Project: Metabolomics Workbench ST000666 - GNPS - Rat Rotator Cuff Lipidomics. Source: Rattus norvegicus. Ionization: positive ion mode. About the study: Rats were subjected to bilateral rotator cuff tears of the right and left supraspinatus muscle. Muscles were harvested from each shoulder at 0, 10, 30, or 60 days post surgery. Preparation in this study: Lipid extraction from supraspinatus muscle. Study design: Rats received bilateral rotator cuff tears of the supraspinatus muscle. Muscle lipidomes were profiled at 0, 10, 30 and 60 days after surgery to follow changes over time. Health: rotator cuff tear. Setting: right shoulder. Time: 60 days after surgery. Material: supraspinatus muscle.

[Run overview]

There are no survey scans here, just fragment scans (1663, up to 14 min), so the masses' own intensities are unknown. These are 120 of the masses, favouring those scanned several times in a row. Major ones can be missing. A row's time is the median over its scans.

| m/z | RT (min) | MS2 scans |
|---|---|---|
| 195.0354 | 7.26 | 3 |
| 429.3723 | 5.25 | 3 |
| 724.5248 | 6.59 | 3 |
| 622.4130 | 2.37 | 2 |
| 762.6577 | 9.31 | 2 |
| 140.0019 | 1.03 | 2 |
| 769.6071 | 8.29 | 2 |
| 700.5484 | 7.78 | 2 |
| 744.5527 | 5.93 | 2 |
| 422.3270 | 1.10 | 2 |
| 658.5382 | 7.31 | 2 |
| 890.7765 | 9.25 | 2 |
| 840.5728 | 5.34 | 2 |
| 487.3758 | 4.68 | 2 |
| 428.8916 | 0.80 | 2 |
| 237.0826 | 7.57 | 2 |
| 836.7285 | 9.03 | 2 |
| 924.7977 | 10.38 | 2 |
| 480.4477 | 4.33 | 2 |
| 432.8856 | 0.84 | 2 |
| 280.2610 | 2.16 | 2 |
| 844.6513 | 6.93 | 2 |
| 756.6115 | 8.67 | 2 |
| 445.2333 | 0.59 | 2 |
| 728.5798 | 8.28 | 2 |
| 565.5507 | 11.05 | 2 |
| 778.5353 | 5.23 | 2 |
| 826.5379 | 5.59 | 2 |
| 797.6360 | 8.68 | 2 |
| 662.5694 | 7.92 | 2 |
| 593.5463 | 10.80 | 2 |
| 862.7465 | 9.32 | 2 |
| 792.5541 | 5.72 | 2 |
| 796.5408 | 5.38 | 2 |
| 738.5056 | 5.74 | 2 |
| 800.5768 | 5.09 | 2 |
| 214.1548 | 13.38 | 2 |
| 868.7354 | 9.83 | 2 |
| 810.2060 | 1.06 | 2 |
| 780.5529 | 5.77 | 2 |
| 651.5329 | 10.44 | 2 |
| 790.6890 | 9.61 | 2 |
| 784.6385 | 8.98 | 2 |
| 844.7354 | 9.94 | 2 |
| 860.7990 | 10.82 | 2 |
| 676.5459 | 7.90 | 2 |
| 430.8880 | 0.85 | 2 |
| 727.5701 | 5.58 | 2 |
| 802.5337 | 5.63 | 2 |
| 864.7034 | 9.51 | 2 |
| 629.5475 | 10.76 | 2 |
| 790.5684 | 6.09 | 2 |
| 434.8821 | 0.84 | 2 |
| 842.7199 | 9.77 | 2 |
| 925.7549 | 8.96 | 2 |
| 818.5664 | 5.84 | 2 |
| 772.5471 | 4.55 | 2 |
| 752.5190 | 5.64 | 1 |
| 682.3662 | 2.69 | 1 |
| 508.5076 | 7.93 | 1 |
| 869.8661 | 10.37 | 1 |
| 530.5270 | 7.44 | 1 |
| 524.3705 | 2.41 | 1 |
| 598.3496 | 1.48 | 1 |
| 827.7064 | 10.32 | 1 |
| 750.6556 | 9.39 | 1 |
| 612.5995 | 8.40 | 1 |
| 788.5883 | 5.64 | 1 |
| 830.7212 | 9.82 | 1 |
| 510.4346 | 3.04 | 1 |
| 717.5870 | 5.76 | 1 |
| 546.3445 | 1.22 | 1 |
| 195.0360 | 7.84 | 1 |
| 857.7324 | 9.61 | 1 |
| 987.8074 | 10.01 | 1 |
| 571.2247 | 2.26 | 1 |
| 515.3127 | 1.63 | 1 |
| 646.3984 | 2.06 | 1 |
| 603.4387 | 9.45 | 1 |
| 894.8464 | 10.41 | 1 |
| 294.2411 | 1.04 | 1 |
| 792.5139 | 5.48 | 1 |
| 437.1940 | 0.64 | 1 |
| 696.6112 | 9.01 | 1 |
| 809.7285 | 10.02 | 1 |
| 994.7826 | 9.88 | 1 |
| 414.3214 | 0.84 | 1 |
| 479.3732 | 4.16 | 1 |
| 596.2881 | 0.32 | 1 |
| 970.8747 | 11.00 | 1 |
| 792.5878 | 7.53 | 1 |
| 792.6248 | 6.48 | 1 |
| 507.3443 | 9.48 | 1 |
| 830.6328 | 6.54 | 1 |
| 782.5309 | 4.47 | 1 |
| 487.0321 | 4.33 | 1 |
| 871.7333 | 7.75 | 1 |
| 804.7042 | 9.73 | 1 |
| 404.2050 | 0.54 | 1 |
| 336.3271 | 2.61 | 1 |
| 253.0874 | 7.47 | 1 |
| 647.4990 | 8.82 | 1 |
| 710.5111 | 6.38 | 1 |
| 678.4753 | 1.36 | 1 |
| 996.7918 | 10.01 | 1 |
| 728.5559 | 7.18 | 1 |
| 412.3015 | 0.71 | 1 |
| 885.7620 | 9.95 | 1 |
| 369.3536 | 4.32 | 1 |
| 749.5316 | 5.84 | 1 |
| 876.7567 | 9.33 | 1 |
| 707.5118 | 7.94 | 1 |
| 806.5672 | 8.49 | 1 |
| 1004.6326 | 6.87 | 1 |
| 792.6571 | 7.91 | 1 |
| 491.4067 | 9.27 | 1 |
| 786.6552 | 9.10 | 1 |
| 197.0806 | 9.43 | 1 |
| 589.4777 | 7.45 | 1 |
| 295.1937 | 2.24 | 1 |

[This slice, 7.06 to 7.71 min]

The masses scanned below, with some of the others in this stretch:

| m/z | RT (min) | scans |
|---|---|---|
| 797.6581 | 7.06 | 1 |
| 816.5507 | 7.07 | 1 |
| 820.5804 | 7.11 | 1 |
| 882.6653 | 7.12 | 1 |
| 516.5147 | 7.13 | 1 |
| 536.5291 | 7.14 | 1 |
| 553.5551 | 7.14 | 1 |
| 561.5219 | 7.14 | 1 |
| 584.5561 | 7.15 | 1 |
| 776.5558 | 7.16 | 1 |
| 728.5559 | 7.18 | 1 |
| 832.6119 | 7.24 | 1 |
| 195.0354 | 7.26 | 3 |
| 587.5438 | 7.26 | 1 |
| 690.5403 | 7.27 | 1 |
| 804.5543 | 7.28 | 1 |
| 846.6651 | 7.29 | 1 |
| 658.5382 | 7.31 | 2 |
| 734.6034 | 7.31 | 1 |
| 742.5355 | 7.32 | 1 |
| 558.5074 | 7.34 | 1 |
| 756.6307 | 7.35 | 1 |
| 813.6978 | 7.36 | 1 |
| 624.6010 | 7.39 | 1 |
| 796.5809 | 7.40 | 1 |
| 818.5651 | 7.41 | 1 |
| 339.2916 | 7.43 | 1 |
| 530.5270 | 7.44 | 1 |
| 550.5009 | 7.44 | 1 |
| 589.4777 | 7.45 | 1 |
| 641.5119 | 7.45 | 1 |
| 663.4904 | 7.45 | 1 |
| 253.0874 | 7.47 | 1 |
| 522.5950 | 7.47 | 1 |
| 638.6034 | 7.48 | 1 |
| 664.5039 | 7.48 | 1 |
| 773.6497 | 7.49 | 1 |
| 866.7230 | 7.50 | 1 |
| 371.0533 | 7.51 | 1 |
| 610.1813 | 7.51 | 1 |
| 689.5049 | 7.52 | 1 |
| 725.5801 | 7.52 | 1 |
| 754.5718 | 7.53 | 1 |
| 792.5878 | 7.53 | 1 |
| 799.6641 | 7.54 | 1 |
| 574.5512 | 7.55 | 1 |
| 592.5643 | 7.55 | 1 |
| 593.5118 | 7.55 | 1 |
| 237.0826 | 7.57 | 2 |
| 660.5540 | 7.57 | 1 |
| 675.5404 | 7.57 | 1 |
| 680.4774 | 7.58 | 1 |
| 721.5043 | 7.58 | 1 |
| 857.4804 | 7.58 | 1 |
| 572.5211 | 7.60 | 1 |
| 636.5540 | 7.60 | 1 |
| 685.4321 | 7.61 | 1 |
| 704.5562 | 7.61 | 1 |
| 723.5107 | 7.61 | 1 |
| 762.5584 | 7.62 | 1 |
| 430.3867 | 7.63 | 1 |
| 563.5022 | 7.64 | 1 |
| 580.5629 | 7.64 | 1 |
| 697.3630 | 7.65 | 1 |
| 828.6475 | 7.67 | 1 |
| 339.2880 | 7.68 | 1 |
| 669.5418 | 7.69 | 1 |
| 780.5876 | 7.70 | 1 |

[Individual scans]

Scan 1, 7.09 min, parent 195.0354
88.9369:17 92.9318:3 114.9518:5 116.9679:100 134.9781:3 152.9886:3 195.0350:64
Likely inorganic or metal-containing ion.

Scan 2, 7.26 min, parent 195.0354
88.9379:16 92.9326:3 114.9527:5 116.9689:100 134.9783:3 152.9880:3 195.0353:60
Likely inorganic or metal-containing ion.

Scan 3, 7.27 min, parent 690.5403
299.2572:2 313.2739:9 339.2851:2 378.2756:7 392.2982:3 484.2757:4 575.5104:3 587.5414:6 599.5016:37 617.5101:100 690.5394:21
Likely inorganic or metal-containing ion. A better scan would help confirm this.

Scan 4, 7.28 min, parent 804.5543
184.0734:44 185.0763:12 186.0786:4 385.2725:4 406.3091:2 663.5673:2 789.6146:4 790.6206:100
Best ion formula, uncertain: C46H79NO8P+. A better scan would help confirm this. Much of the strong signal is not assigned to this ion.

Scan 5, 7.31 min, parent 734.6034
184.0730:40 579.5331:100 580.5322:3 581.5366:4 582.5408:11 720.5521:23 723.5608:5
Best ion formula, uncertain: C41H85NO7P+. A better scan would help confirm this.
Assigned peaks:
m/z 184.0730 C5H15NO4P+
m/z 579.5331 C37H71O4+

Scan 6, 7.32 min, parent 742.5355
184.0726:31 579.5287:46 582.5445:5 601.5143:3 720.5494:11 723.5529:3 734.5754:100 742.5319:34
Best ion formula, uncertain: C39H78NNaO8P+. A better scan would help confirm this. Much of the strong signal is not assigned to this ion.

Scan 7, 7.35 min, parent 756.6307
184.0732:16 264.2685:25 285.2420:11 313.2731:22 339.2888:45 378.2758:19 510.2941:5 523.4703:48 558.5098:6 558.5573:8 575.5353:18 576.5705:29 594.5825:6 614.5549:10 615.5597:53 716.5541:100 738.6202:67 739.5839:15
Best ion formula, uncertain: C44H86NO8+.
Assigned peaks:
m/z 264.2685 C18H34N+
m/z 285.2420 C17H33O3+
m/z 313.2731 C19H37O3+
m/z 339.2888 C21H39O3+
m/z 378.2758 C23H38O4+•
m/z 523.4703 C33H63O4+
m/z 558.5098 C33H68NO5+
m/z 558.5573 C38H72NO+
m/z 576.5705 C38H74NO2+
m/z 594.5825 C38H76NO3+
m/z 738.6202 C44H84NO7+ loss of H2O

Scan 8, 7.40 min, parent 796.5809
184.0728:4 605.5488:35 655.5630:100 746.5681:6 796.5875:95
Best ion formula, uncertain: C45H83NO8P+.
Assigned peaks:
m/z 605.5488 C39H73O4+
m/z 655.5630 C43H75O4+
m/z 746.5681 C41H81NO8P+ loss of C4H2
m/z 796.5875 C45H83NO8P+ precursor

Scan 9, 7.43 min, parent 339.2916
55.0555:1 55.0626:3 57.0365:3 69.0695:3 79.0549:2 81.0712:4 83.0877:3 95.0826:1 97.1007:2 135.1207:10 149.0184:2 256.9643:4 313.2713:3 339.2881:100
Low-mass fragments fit 97.1007 C7H13+, 79.0549 C6H7+, 69.0695 C5H9+. No confident formula. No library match.

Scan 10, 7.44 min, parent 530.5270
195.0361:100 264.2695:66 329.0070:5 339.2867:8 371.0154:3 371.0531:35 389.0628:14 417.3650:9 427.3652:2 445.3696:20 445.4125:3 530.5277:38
Best ion formula, uncertain: C36H68NO+. A better scan would help confirm this. Much of the strong signal is not assigned to this ion.

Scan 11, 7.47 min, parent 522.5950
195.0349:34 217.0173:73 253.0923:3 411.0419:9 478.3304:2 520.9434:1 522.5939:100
Best ion formula, uncertain: C36H76N+. Much of the strong signal is not assigned to this ion.

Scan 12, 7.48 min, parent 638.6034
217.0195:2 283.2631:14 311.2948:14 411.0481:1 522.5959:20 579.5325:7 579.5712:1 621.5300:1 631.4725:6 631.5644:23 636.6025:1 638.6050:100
Best ion formula, uncertain: C40H80NO4+. A better scan would help confirm this.
Assigned peaks:
m/z 283.2631 C18H35O2+
m/z 311.2948 C20H39O2+
m/z 522.5959 C36H76N+
m/z 579.5325 C37H71O4+ loss of C3H9N

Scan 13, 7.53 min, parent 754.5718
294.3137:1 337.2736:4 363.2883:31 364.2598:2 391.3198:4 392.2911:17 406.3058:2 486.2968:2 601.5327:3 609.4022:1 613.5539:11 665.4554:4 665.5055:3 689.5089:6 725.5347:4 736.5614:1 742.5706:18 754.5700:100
C43H81NO7P+; most likely C43H80NO7P as [M+H]+. No structure assigned.
Assigned peaks:
m/z 337.2736 C21H37O3+
m/z 363.2883 C23H39O3+
m/z 364.2598 C18H39NO4P+
m/z 391.3198 C25H43O3+
m/z 392.2911 C20H43NO4P+
m/z 406.3058 C21H45NO4P+
m/z 486.2968 C25H45NO6P+
m/z 601.5327 C36H74O4P+
m/z 613.5539 C41H73O3+
m/z 665.5055 C43H70O3P+
m/z 725.5347 C41H76NO7P+•
m/z 736.5614 C43H79NO6P+ loss of H2O
m/z 754.5700 C43H81NO7P+ precursor

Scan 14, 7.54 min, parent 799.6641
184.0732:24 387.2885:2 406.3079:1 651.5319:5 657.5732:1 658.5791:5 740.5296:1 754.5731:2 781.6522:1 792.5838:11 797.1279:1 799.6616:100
[M+H]+ of SM 41:2;O2, C46H91N2O6P (rule-based lipid annotation).
Assigned peaks:
m/z 184.0732 C5H15NO4P+
m/z 387.2885 C25H39O3+
m/z 799.6616 C46H92N2O6P+ precursor

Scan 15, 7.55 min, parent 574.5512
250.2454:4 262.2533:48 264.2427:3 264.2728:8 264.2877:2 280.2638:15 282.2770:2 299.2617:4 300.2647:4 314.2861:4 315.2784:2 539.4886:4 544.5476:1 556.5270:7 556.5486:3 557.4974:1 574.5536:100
Ranked ion formulas (unconfirmed): C38H72NO2+, score 0.28. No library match.

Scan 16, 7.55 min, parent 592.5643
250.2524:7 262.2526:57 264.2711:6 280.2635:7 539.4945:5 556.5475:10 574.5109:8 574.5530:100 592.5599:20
Tentatively the lipid Cer 38:2;O2 (C38H73NO3, [M+H]+).
Assigned peaks:
m/z 250.2524 C17H32N+
m/z 262.2526 C18H32N+
m/z 280.2635 C18H34NO+
m/z 556.5475 C38H70NO+ loss of 2 H2O
m/z 574.5530 C38H72NO2+ loss of H2O
m/z 592.5599 C38H74NO3+ precursor

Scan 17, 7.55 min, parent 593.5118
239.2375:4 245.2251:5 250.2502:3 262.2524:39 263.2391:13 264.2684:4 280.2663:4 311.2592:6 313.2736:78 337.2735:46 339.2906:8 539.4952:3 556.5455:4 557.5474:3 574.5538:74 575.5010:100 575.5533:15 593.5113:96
Best ion formula, uncertain: C37H69O5+. A better scan would help confirm this.
Assigned peaks:
m/z 245.2251 C18H29+
m/z 311.2592 C19H35O3+
m/z 313.2736 C19H37O3+
m/z 337.2735 C21H37O3+
m/z 339.2906 C21H39O3+
m/z 575.5010 C37H67O4+ loss of H2O
m/z 593.5113 C37H69O5+ precursor

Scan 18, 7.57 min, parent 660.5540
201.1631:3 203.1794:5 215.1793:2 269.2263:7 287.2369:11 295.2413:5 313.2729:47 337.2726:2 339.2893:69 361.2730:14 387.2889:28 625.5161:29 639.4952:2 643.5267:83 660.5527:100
[M+NH4]+ of DG 38:5, C41H70O5 (rule-based lipid annotation).
Assigned peaks:
m/z 203.1794 C15H23+
m/z 269.2263 C20H29+
m/z 287.2369 C20H31O+
m/z 295.2413 C22H31+
m/z 313.2729 C19H37O3+
m/z 339.2893 C21H39O3+
m/z 361.2730 C23H37O3+
m/z 387.2889 C25H39O3+
m/z 625.5161 C41H69O4+ loss of H2O + NH3
m/z 643.5267 C41H71O5+ loss of NH3
m/z 660.5527 C41H74NO5+ precursor

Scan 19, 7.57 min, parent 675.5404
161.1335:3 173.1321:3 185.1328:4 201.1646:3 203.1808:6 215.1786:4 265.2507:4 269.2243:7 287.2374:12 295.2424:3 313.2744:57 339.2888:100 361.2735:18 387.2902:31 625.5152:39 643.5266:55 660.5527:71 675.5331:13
Best ion formula, uncertain: C37H76N2O6P+.
Assigned peaks:
m/z 287.2374 C20H31O+
m/z 313.2744 C19H37O3+
m/z 339.2888 C21H39O3+
m/z 361.2735 C23H37O3+

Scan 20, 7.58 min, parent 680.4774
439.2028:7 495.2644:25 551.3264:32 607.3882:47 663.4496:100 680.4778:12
[M+NH4]+ of C42H63O4P, probably Tris(2,4-di-tert-butylphenyl)phosphate, CC(C)(C)c1ccc(OP(=O)(Oc2ccc(C(C)(C)C)cc2C(C)(C)C)Oc2ccc(C(C)(C)C)cc2C(C)(C)C)c(C(C)(C)C)c1. Likely class: Organic phosphoric acids and derivatives.
Assigned peaks:
m/z 439.2028 C26H32O4P+
m/z 495.2644 C30H40O4P+
m/z 551.3264 C34H48O4P+
m/z 607.3882 C38H56O4P+ loss of C4H11N
m/z 663.4496 C42H64O4P+ loss of NH3
m/z 680.4778 C42H67NO4P+ precursor
Ranked candidates for C42H63O4P [M+NH4]+:
Tris(2,4-di-tert-butylphenyl)phosphate, CC(C)(C)c1ccc(OP(=O)(Oc2ccc(C(C)(C)C)cc2C(C)(C)C)Oc2ccc(C(C)(C)C)cc2C(C)(C)C)c(C(C)(C)C)c1 (73%)
tris(3,5-ditert-butylphenyl) phosphate, CC(C)(C)c1cc(OP(=O)(Oc2cc(C(C)(C)C)cc(C(C)(C)C)c2)Oc2cc(C(C)(C)C)cc(C(C)(C)C)c2)cc(C(C)(C)C)c1 (4%)
none of these (23%)

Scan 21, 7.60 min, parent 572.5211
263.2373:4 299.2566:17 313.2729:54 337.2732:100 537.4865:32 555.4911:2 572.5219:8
Lipid: DG 15:0_16:0 (C34H66O5, [M+NH4]+). Branching and the place of the chain on the backbone are not determined.
Assigned peaks:
m/z 299.2566 C18H35O3+
m/z 313.2729 C19H37O3+
m/z 537.4865 C34H65O4+ loss of H2O + NH3
m/z 572.5219 C34H70NO5+ precursor

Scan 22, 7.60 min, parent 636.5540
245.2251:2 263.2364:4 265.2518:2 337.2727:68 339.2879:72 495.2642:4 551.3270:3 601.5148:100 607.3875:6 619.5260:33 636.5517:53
Fragments are those of a diacylglycerol. Mass fits DG 18:1_18:2, C39H70O5, as [M+NH4]+.
Assigned peaks:
m/z 263.2364 C18H31O+
m/z 337.2727 C21H37O3+
m/z 339.2879 C21H39O3+
m/z 619.5260 C39H71O5+ loss of NH3
m/z 636.5517 C39H74NO5+ precursor

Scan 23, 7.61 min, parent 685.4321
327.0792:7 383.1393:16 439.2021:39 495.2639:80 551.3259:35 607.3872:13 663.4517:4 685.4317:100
Elutes with scan 20, and the two masses fit one molecule, C42H63O4P, as [M+NH4]+ there and [M+Na]+ here. [M+Na]+ of C42H63O4P; best candidate, uncertain: Tris(2,4-di-tert-butylphenyl)phosphate, CC(C)(C)c1ccc(OP(=O)(Oc2ccc(C(C)(C)C)cc2C(C)(C)C)Oc2ccc(C(C)(C)C)cc2C(C)(C)C)c(C(C)(C)C)c1.
Assigned peaks:
m/z 607.3872 C36H57NaO4P+ loss of C6H6
m/z 685.4317 C42H63NaO4P+ precursor
Ranked candidates for C42H63O4P [M+Na]+:
Tris(2,4-di-tert-butylphenyl)phosphate, CC(C)(C)c1ccc(OP(=O)(Oc2ccc(C(C)(C)C)cc2C(C)(C)C)Oc2ccc(C(C)(C)C)cc2C(C)(C)C)c(C(C)(C)C)c1 (62%)
tris(3,5-ditert-butylphenyl) phosphate, CC(C)(C)c1cc(OP(=O)(Oc2cc(C(C)(C)C)cc(C(C)(C)C)c2)Oc2cc(C(C)(C)C)cc(C(C)(C)C)c2)cc(C(C)(C)C)c1 (5%)
none of these (33%)

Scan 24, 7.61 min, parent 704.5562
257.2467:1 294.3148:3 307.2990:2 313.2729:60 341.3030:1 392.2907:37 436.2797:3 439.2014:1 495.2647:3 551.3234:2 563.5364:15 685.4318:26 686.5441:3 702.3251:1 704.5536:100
C39H79NO7P+; most likely C39H78NO7P as [M+H]+. No structure assigned.
Assigned peaks:
m/z 294.3148 C20H40N+
m/z 307.2990 C21H39O+
m/z 313.2729 C19H37O3+
m/z 392.2907 C20H43NO4P+
m/z 436.2797 C21H43NO6P+
m/z 563.5364 C37H71O3+
m/z 686.5441 C39H77NO6P+ loss of H2O
m/z 704.5536 C39H79NO7P+ precursor

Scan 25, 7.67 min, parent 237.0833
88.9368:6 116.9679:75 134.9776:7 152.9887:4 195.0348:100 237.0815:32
Likely inorganic or metal-containing ion.

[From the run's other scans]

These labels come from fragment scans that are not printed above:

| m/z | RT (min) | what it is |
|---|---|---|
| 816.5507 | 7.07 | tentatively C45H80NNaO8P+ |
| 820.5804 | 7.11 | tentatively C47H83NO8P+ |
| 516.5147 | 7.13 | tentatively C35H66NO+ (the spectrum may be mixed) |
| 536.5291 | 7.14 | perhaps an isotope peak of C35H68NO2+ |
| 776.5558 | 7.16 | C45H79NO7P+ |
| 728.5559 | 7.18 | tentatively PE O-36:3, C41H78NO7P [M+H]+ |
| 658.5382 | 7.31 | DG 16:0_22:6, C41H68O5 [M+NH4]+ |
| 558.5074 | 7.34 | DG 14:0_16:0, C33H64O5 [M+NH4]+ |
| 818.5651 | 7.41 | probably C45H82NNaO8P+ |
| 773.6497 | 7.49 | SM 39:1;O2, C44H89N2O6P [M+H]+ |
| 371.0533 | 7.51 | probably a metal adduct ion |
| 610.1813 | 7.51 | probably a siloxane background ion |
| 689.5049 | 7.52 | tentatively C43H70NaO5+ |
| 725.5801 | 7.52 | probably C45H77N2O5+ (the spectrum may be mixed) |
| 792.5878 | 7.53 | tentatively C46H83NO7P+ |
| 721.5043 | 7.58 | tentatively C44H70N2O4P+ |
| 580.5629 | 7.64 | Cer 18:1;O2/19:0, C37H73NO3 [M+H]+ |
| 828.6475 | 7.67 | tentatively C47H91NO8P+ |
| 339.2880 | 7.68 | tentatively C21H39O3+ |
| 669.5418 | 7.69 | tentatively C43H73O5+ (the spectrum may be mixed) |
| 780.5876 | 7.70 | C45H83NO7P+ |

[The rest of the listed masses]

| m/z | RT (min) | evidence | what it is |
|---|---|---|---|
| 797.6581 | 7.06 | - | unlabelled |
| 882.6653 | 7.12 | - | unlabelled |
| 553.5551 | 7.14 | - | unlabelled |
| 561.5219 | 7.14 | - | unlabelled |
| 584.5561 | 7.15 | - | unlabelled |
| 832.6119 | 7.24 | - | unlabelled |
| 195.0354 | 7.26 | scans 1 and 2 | probably an inorganic or metal-containing ion |
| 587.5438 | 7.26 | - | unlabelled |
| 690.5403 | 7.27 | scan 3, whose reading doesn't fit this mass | unlabelled |
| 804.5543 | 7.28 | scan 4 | tentatively C46H79NO8P+ (the spectrum may be mixed) |
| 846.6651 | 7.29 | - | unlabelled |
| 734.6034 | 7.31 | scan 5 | tentatively C41H85NO7P+ |
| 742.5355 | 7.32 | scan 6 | tentatively C39H78NNaO8P+ (the spectrum may be mixed) |
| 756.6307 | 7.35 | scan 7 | tentatively C44H86NO8+ |
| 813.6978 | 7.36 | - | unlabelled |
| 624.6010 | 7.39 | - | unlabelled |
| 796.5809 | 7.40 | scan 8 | tentatively C45H83NO8P+ |
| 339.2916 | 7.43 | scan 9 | unlabelled |
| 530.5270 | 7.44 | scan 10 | tentatively C36H68NO+ (the spectrum may be mixed) |
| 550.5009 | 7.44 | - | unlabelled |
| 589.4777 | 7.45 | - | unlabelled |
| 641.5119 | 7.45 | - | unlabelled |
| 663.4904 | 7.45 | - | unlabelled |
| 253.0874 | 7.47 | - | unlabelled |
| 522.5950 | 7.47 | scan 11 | tentatively C36H76N+ (the spectrum may be mixed) |
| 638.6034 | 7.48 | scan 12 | tentatively C40H80NO4+ |
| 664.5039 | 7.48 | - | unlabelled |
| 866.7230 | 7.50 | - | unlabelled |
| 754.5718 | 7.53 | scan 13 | probably C43H80NO7P [M+H]+ |
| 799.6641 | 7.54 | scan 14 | SM 41:2;O2, C46H91N2O6P [M+H]+ |
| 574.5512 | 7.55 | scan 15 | unlabelled |
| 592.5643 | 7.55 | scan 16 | tentatively Cer 38:2;O2, C38H73NO3 [M+H]+ |
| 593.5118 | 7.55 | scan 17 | tentatively C37H69O5+ |
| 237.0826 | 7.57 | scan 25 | probably an inorganic or metal-containing ion |
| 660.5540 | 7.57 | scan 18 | DG 38:5, C41H70O5 [M+NH4]+ |
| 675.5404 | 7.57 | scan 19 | tentatively C37H76N2O6P+ |
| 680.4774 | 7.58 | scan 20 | likely Tris(2,4-di-tert-butylphenyl)phosphate, C42H63O4P [M+NH4]+, usually a lab contaminant |
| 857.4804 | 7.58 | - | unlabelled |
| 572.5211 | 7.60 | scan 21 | DG 15:0_16:0, C34H66O5 [M+NH4]+ |
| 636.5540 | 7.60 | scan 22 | DG 18:1_18:2, C39H70O5 [M+NH4]+ |
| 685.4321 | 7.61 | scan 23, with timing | probably [M+Na]+ of the molecule that gives 680.4774 (likely Tris(2,4-di-tert-butylphenyl)phosphate), usually a lab contaminant |
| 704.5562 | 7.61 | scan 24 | probably C39H78NO7P [M+H]+ |
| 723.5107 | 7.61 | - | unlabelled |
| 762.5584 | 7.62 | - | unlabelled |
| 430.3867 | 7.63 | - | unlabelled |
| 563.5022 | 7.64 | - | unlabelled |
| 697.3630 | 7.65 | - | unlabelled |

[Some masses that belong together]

- At 7.58 min, 2 masses probably come from one molecule, likely Tris(2,4-di-tert-butylphenyl)phosphate (C42H63O4P), usually a lab contaminant: 680.4774 [M+NH4]+ and 685.4321 [M+Na]+.